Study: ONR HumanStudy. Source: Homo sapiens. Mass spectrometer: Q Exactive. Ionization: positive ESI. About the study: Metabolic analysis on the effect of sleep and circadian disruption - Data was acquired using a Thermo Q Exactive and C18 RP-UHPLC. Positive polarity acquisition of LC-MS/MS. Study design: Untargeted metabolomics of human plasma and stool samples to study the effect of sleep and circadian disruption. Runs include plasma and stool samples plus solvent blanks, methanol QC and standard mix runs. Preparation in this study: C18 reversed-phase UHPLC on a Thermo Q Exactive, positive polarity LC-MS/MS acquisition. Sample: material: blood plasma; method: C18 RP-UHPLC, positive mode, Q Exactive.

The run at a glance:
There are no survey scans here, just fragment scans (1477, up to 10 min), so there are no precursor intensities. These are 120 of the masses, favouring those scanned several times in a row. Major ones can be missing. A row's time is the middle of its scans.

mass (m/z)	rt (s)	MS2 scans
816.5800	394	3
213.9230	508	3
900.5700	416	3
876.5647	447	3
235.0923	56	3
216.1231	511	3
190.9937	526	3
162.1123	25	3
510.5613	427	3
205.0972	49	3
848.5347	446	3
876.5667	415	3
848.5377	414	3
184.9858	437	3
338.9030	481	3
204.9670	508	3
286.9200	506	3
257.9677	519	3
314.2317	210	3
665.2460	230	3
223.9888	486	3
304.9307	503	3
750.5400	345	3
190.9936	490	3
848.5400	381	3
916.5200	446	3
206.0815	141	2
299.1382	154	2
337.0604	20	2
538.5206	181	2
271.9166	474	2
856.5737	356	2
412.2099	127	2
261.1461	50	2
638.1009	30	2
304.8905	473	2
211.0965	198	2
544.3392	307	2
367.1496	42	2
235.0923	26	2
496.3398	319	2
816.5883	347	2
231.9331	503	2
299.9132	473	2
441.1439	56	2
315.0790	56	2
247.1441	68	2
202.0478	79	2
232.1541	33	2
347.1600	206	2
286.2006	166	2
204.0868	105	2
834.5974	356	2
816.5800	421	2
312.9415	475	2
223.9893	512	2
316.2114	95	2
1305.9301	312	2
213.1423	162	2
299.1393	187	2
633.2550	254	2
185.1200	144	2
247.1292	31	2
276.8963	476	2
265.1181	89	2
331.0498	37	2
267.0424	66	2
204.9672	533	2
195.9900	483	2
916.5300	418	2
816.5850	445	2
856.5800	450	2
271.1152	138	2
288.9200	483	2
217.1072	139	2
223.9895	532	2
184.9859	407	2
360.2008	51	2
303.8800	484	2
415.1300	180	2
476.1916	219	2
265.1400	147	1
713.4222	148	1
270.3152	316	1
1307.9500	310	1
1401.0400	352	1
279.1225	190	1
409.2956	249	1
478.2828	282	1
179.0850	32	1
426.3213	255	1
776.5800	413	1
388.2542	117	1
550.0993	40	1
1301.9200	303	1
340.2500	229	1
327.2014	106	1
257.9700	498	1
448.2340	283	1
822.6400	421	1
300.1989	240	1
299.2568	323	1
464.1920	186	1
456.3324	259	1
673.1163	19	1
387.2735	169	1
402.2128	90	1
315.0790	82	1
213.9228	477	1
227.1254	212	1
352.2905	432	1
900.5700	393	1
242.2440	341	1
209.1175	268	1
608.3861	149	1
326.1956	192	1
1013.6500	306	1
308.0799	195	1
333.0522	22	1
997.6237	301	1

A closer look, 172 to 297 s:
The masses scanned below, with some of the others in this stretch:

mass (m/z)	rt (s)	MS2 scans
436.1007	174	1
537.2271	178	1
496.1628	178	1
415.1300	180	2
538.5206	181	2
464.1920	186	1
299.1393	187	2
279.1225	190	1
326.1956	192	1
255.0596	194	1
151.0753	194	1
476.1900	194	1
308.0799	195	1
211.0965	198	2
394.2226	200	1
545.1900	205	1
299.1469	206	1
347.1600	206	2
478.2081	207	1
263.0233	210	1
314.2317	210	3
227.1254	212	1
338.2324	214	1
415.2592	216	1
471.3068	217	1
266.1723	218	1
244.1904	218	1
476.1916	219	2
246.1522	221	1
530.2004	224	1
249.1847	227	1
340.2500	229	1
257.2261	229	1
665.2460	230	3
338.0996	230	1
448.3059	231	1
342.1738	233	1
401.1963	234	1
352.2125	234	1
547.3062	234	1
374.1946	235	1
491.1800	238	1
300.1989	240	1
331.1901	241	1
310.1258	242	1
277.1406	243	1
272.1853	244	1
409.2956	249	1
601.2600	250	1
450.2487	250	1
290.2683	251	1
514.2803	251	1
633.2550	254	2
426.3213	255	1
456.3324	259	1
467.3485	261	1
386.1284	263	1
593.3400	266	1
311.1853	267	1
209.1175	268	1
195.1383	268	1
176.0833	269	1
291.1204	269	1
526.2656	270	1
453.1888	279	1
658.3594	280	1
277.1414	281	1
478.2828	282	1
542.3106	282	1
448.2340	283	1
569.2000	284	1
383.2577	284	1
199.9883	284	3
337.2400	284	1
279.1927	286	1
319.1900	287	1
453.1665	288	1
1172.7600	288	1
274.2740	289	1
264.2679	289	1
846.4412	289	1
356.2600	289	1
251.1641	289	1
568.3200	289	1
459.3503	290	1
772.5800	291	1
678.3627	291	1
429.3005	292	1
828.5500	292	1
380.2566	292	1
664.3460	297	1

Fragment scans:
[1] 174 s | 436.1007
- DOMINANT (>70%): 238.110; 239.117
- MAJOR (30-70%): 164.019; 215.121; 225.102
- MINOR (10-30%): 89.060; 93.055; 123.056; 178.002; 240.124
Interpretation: Low-mass fragments fit 93.055 C3H9O3+, 89.060 C4H9O2+.

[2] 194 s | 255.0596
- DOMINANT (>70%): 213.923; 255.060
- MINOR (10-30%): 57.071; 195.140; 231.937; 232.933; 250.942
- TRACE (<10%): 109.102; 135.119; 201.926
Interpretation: Not annotated.

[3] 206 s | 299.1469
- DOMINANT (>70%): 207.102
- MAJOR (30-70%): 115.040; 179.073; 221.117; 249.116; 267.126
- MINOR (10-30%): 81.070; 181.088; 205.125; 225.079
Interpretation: Low-mass fragments fit 81.070 C6H9+.

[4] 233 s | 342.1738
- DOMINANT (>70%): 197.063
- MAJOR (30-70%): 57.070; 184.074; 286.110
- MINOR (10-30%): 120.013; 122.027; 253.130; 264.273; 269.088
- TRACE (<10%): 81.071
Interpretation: Mass differences fit C4H8 to 286.110. Low-mass fragments fit 81.071 C6H9+, 57.070 C4H9+.

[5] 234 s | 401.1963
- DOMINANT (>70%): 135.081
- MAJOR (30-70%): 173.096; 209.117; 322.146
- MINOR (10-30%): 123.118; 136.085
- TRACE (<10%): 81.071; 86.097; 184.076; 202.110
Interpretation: Ion formula probably C23H29O6+. (p = 0.64).
Candidates, with the chance of each: CC(=O)OCC(O)COc1ccc(C(C)(C)c2ccc(OCC3CO3)cc2)cc1 as [M+H]+ (0.14); C#COCC(O)COc1ccc(C(C)(C)c2ccc(OCC(O)CO)cc2)cc1 as [M+H]+ (in silico) (0.07); C#CCOCOCOc1ccc(C(C)(C)c2ccc(OCC(O)CO)cc2)cc1 as [M+H]+ (0.04); CC(=O)OCC(O)COc1ccc(C(C)(C)c2ccc(OCC(O)CO)cc2)cc1 as [M+H-H2O]+ (in silico) (0.03); something else (0.72)
Peak formulas, by exact mass: 81.071 C6H9+; 135.081 C9H11O+; 173.096 C12H13O+; 209.117 C12H17O3+

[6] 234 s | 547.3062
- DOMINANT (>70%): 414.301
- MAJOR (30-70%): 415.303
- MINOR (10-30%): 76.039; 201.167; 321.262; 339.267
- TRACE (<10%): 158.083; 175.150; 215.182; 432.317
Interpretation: Composition C26H47N2O8S+; not identified further.

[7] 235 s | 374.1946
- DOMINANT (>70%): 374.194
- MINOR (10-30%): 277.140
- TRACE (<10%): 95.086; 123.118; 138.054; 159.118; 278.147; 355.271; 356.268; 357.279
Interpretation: Ion formula probably C19H29NNaO5+. This scan alone may not settle the call. (p = 0.82).
Candidates for C19H29NO5 [M+Na]+, with the chance of each: dipivefrin, CNCC(O)c1ccc(OC(=O)C(C)(C)C)c(OC(=O)C(C)(C)C)c1 (0.34); something else (0.66)
Peak formulas, by exact mass: 95.086 C7H11+; 138.054 C7H8NO2+; 277.140 C14H22NaO4+; 374.194 precursor

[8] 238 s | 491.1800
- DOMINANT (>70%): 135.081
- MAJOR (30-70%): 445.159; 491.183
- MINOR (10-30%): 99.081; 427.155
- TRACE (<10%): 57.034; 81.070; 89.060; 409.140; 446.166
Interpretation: Low-mass fragments fit 99.081 C6H11O+, 89.060 C4H9O2+, 81.070 C6H9+.

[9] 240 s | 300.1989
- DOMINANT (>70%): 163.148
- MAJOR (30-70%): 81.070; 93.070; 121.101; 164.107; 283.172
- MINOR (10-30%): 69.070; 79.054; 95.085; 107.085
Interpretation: Ion formula probably C16H30NO2S+. This scan alone may not settle the call. (p = 0.78).
Peak formulas, by exact mass: 69.070 C5H9+; 79.054 C6H7+; 81.070 C6H9+; 93.070 C7H9+; 95.085 C7H11+; 107.085 C8H11+; 121.101 C9H13+; 163.148 C12H19+; 164.107 C10H14NO+; 283.172 C16H27O2S+

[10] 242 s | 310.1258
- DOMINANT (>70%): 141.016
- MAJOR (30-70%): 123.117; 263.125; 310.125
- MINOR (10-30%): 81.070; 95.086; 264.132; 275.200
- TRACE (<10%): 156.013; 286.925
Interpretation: Ion formula probably C13H21NNaO6+. (p = 0.62).
Peak formulas, by exact mass: 81.070 C6H9+; 95.086 C7H11+; 123.117 C9H15+; 141.016 C4H6NaO4+; 310.125 precursor

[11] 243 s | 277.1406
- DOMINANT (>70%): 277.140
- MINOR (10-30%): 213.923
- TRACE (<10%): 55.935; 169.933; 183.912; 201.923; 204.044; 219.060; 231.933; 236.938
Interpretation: Ion formula probably C14H22NaO4+. This ion alone may not settle the call.

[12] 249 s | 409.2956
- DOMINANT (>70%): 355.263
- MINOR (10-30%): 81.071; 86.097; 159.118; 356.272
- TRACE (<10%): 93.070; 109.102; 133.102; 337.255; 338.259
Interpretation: Mass differences fit 3 H2O to 355.263. Low-mass fragments fit 109.102 C8H13+, 93.070 C7H9+, 86.097 C5H12N+, 81.071 C6H9+.

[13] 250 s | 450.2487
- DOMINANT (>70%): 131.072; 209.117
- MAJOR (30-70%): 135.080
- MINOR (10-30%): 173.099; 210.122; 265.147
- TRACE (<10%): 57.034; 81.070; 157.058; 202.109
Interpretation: Ion formula probably C24H36NO7+. This ion alone may not settle the call.

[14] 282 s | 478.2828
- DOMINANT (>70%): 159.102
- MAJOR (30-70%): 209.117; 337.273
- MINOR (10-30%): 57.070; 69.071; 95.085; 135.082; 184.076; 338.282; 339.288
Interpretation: Ion formula probably C26H40NO7+. (p = 0.59).
Peak formulas, by exact mass: 57.070 C4H9+; 69.071 C5H9+; 95.085 C7H11+; 159.102 C8H15O3+; 184.076 C12H10NO+; 209.117 C12H17O3+; 337.273 C21H37O3+; 338.282 C24H36N+

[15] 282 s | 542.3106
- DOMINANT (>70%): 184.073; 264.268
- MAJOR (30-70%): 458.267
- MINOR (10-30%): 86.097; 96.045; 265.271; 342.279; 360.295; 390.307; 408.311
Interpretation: Ion formula probably C24H49NO10P+. This scan alone may not settle the call. (p = 0.71).
Peak formulas, by exact mass: 86.097 C5H12N+; 96.045 C5H6NO+; 184.073 C5H15NO4P+; 264.268 C18H34N+; 342.279 C23H36NO+; 458.267 C23H41NO6P+

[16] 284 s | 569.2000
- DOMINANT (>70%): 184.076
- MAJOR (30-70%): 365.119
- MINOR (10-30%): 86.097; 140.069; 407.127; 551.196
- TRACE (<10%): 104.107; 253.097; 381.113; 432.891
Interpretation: Low-mass fragments fit 104.107 C5H14NO+, 86.097 C5H12N+.

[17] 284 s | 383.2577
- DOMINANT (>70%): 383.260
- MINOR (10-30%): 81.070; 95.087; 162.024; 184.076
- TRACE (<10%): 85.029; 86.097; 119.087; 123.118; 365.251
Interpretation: Low-mass fragments fit 119.087 C9H11+, 86.097 C5H12N+, 85.029 C4H5O2+, 81.070 C6H9+.

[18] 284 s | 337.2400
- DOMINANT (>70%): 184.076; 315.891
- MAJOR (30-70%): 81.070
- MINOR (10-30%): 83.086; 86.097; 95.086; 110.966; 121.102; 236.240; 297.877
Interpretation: Low-mass fragments fit 95.086 C7H11+, 86.097 C5H12N+, 83.086 C6H11+, 81.070 C6H9+.

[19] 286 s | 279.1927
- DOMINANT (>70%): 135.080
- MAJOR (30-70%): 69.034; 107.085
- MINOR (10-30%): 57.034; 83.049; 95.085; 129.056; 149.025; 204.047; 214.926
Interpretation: Low-mass fragments fit 95.085 C7H11+, 69.034 C4H5O+, 57.034 C3H5O+.

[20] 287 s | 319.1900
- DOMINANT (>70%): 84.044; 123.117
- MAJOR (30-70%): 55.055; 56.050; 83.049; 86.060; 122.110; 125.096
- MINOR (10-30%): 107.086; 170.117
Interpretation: Low-mass fragments fit 123.117 C9H15+, 107.086 C8H11+, 86.060 C4H8NO+, 84.044 C4H6NO+, 56.050 C3H6N+, 55.055 C4H7+. Commonly read as 84.044 (glutamate or glutamine fragment), though other structures fit.

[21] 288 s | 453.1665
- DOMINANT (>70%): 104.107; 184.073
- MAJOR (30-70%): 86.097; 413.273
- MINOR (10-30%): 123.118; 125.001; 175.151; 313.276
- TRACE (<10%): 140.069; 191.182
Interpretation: Low-mass fragments fit 104.107 C5H14NO+, 86.097 C5H12N+. Commonly read as 104.107 (choline), though other structures fit.

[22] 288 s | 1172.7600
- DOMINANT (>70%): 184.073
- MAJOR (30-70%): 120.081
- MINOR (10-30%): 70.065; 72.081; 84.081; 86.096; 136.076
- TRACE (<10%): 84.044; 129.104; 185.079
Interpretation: Low-mass fragments fit 120.081 C8H10N+, 86.096 C5H12N+, 84.081 C5H10N+, 84.044 C4H6NO+, 72.081 C4H10N+, 70.065 C4H8N+. Commonly read as 120.081 (phenylalanine immonium), though other structures fit.

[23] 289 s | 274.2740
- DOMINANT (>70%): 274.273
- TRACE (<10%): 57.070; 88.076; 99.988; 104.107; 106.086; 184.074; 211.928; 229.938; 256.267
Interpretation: Low-mass fragments fit 106.086 C4H12NO2+, 104.107 C5H14NO+, 88.076 C4H10NO+, 57.070 C4H9+. Commonly read as 104.107 (choline), though other structures fit.

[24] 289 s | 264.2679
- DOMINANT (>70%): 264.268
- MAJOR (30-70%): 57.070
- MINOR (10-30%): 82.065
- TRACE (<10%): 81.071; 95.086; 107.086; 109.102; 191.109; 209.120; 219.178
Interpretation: Composition C18H34N+; not identified further. This scan alone may not settle the call. (p = 0.92).
Peak formulas, by exact mass: 57.070 C4H9+; 81.071 C6H9+; 82.065 C5H8N+; 95.086 C7H11+; 107.086 C8H11+; 109.102 C8H13+; 264.268 precursor

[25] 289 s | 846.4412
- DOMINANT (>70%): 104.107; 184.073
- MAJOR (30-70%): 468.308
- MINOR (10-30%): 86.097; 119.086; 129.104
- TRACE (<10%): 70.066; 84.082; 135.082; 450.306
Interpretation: Low-mass fragments fit 119.086 C9H11+, 104.107 C5H14NO+, 86.097 C5H12N+, 84.082 C5H10N+. Commonly read as 104.107 (choline), though other structures fit.

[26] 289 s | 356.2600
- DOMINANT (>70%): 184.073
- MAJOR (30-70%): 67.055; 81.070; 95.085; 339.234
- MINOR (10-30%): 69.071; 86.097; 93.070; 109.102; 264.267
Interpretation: Mass differences fit NH3 to 339.234. Low-mass fragments fit 95.085 C7H11+, 93.070 C7H9+, 86.097 C5H12N+, 81.070 C6H9+, 69.071 C5H9+, 67.055 C5H7+.

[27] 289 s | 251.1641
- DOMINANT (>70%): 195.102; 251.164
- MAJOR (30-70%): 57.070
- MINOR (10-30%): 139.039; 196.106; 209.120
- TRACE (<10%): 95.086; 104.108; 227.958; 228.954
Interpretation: [M+H]+ of C15H22O3; best candidate, uncertain: 3,5-Di-Tert-Butyl-4-Hydroxybenzoic Acid, CC(C)(C)c1cc(C(=O)O)cc(C(C)(C)C)c1O. (p = 0.69). Likely class: Benzene and substituted derivatives.
Candidates for C15H22O3 [M+H]+, with the chance of each: 3,5-Di-Tert-Butyl-4-Hydroxybenzoic Acid, CC(C)(C)c1cc(C(=O)O)cc(C(C)(C)C)c1O (0.69); something else (0.31)
Peak formulas, by exact mass: 57.070 C4H9+; 95.086 C7H11+; 139.039 C7H7O3+; 195.102 C11H15O3+; 251.164 precursor

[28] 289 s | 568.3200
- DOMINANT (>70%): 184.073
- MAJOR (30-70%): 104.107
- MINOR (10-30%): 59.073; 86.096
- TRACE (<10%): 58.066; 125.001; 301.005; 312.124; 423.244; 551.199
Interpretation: A weak lead: PC 18:1;O2, C26H50NO10P, [M+H]+. (p = 0.66).
Peak formulas, by exact mass: 58.066 C3H8N+; 86.096 C5H12N+; 104.107 C5H14NO+; 184.073 C5H15NO4P+

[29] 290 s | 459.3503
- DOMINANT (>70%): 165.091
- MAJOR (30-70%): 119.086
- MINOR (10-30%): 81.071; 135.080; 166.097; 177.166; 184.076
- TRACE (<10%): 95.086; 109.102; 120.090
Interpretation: C29H47O4+; most likely C29H46O4 as [M+H]+. No structure assigned. (p = 0.84). Likely class: Prenol lipids.
Candidates for C29H46O4 [M+H]+, with the chance of each: CC(=CCCC(C)CCCC(C)CCCC1(C)CCc2c(C)c(O)c(C)c(C)c2O1)C(=O)O (in silico) (0.13); Cc1c(C)c2c(c(C=O)c1O)CCC(C)(C(=O)CCC(C)CCCC(C)CCCC(C)C)O2 (0.04); something else (0.83)
Peak formulas, by exact mass: 81.071 C6H9+; 95.086 C7H11+; 109.102 C8H13+; 119.086 C9H11+; 135.080 C9H11O+; 165.091 C10H13O2+

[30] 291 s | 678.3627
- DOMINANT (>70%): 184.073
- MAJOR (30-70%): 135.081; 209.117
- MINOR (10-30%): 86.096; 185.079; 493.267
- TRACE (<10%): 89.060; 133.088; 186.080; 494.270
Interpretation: Low-mass fragments fit 89.060 C4H9O2+, 86.096 C5H12N+.

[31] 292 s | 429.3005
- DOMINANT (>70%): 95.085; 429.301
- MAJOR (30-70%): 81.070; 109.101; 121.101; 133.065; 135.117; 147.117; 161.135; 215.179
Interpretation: Low-mass fragments fit 147.117 C11H15+, 135.117 C10H15+, 121.101 C9H13+, 109.101 C8H13+, 95.085 C7H11+, 81.070 C6H9+.

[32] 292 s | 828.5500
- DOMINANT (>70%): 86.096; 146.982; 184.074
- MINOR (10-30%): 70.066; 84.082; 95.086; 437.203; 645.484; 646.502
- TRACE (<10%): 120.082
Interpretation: Probably PC 38:6, C46H80NO8P, as [M+Na]+. (p = 0.85).
Peak formulas, by exact mass: 70.066 C4H8N+; 84.082 C5H10N+; 86.096 C5H12N+; 95.086 C7H11+; 120.082 C8H10N+; 146.982 C2H5NaO4P+

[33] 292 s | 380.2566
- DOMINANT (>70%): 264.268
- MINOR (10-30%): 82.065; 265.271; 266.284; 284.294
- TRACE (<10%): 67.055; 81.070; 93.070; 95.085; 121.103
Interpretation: Probably SPBP 18:1;O2, C18H38NO5P, as [M+H]+.

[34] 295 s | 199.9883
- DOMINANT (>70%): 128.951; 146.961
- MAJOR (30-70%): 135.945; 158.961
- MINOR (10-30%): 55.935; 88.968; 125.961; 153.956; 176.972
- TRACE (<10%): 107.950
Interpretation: Reads as inorganic or metal-containing ion. (p = 0.80)

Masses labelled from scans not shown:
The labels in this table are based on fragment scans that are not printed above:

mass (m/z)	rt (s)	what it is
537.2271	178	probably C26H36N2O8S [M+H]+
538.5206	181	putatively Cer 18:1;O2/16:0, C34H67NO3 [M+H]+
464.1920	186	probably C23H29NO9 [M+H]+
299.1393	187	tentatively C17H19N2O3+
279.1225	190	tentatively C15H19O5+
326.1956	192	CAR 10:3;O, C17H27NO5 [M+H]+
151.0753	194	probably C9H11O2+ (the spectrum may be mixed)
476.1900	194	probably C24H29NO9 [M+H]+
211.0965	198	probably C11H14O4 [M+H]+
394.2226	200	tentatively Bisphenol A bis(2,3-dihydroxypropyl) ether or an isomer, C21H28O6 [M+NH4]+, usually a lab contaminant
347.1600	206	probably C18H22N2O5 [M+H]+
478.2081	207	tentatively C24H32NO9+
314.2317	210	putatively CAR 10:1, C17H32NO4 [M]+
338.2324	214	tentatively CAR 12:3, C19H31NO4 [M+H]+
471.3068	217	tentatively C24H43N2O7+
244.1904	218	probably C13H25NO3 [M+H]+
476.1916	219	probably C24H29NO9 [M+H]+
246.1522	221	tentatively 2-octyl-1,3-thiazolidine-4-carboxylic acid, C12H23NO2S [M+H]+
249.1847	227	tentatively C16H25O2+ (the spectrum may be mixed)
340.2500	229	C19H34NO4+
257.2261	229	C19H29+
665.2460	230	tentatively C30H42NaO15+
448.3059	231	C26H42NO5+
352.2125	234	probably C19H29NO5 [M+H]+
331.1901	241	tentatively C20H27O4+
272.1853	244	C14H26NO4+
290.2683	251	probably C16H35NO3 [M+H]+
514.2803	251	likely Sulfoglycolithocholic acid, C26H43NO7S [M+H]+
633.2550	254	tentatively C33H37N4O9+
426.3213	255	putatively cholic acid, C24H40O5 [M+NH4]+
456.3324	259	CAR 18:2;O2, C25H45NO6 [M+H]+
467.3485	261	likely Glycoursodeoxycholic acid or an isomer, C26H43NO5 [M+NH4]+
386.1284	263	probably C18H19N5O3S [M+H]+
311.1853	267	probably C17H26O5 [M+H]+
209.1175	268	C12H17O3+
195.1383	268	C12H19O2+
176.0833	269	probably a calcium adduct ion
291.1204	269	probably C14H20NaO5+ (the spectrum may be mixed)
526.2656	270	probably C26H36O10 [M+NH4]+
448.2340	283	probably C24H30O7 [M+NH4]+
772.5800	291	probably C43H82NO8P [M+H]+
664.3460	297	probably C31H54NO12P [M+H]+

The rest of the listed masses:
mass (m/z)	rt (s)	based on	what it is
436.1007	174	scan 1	not assigned
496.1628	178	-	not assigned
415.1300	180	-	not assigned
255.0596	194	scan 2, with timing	probably [M+2Na-H]+ of the molecule that gives 211.0965 (C11H14O4)
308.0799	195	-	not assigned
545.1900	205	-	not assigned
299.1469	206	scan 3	not assigned
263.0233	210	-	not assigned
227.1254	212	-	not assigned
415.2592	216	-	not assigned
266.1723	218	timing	probably [M+Na]+ of the molecule that gives 244.1904 (C13H25NO3)
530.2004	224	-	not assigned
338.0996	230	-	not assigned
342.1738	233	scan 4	not assigned
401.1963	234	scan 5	tentatively C23H29O6+
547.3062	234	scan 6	probably C26H47N2O8S+
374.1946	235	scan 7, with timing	probably [M+Na]+ of the molecule that gives 352.2125 (C19H29NO5)
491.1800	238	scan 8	not assigned
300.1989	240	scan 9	tentatively C16H30NO2S+
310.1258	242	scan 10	tentatively C13H21NNaO6+
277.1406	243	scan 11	tentatively C14H22NaO4+
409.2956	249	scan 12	not assigned
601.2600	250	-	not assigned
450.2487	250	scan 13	tentatively C24H36NO7+
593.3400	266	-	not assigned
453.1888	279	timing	probably [M+Na]+ of the molecule that gives 448.2340 (C24H30O7)
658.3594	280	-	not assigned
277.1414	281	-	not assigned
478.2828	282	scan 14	tentatively C26H40NO7+
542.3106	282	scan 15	tentatively C24H49NO10P+
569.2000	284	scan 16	not assigned
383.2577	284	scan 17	not assigned
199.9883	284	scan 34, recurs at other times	probably an inorganic or metal-containing ion (perhaps background, or a peak's tail)
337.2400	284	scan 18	not assigned
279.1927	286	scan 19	not assigned
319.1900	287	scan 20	not assigned
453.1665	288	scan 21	not assigned
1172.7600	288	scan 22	not assigned
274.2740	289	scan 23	not assigned
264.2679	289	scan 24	probably C18H34N+
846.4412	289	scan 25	not assigned
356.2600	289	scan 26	not assigned
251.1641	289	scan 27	tentatively 3,5-Di-Tert-Butyl-4-Hydroxybenzoic Acid, C15H22O3 [M+H]+, usually a lab contaminant
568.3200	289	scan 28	tentatively PC 18:1;O2, C26H50NO10P [M+H]+
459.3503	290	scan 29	probably C29H46O4 [M+H]+
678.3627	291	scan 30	not assigned
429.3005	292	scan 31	not assigned
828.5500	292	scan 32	likely PC 38:6, C46H80NO8P [M+Na]+
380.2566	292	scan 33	likely SPBP 18:1;O2, C18H38NO5P [M+H]+

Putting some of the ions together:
- At 198 s, 2 masses probably come from one molecule, C11H14O4: 211.0965 [M+H]+ and 255.0596 [M+2Na-H]+.
- At 218 s, 2 masses probably come from one molecule, C13H25NO3: 244.1904 [M+H]+ and 266.1723 [M+Na]+.
- At 234 s, 2 masses probably come from one molecule, C19H29NO5: 352.2125 [M+H]+ and 374.1946 [M+Na]+.
- At 283 s, 2 masses probably come from one molecule, C24H30O7: 448.2340 [M+NH4]+ and 453.1888 [M+Na]+.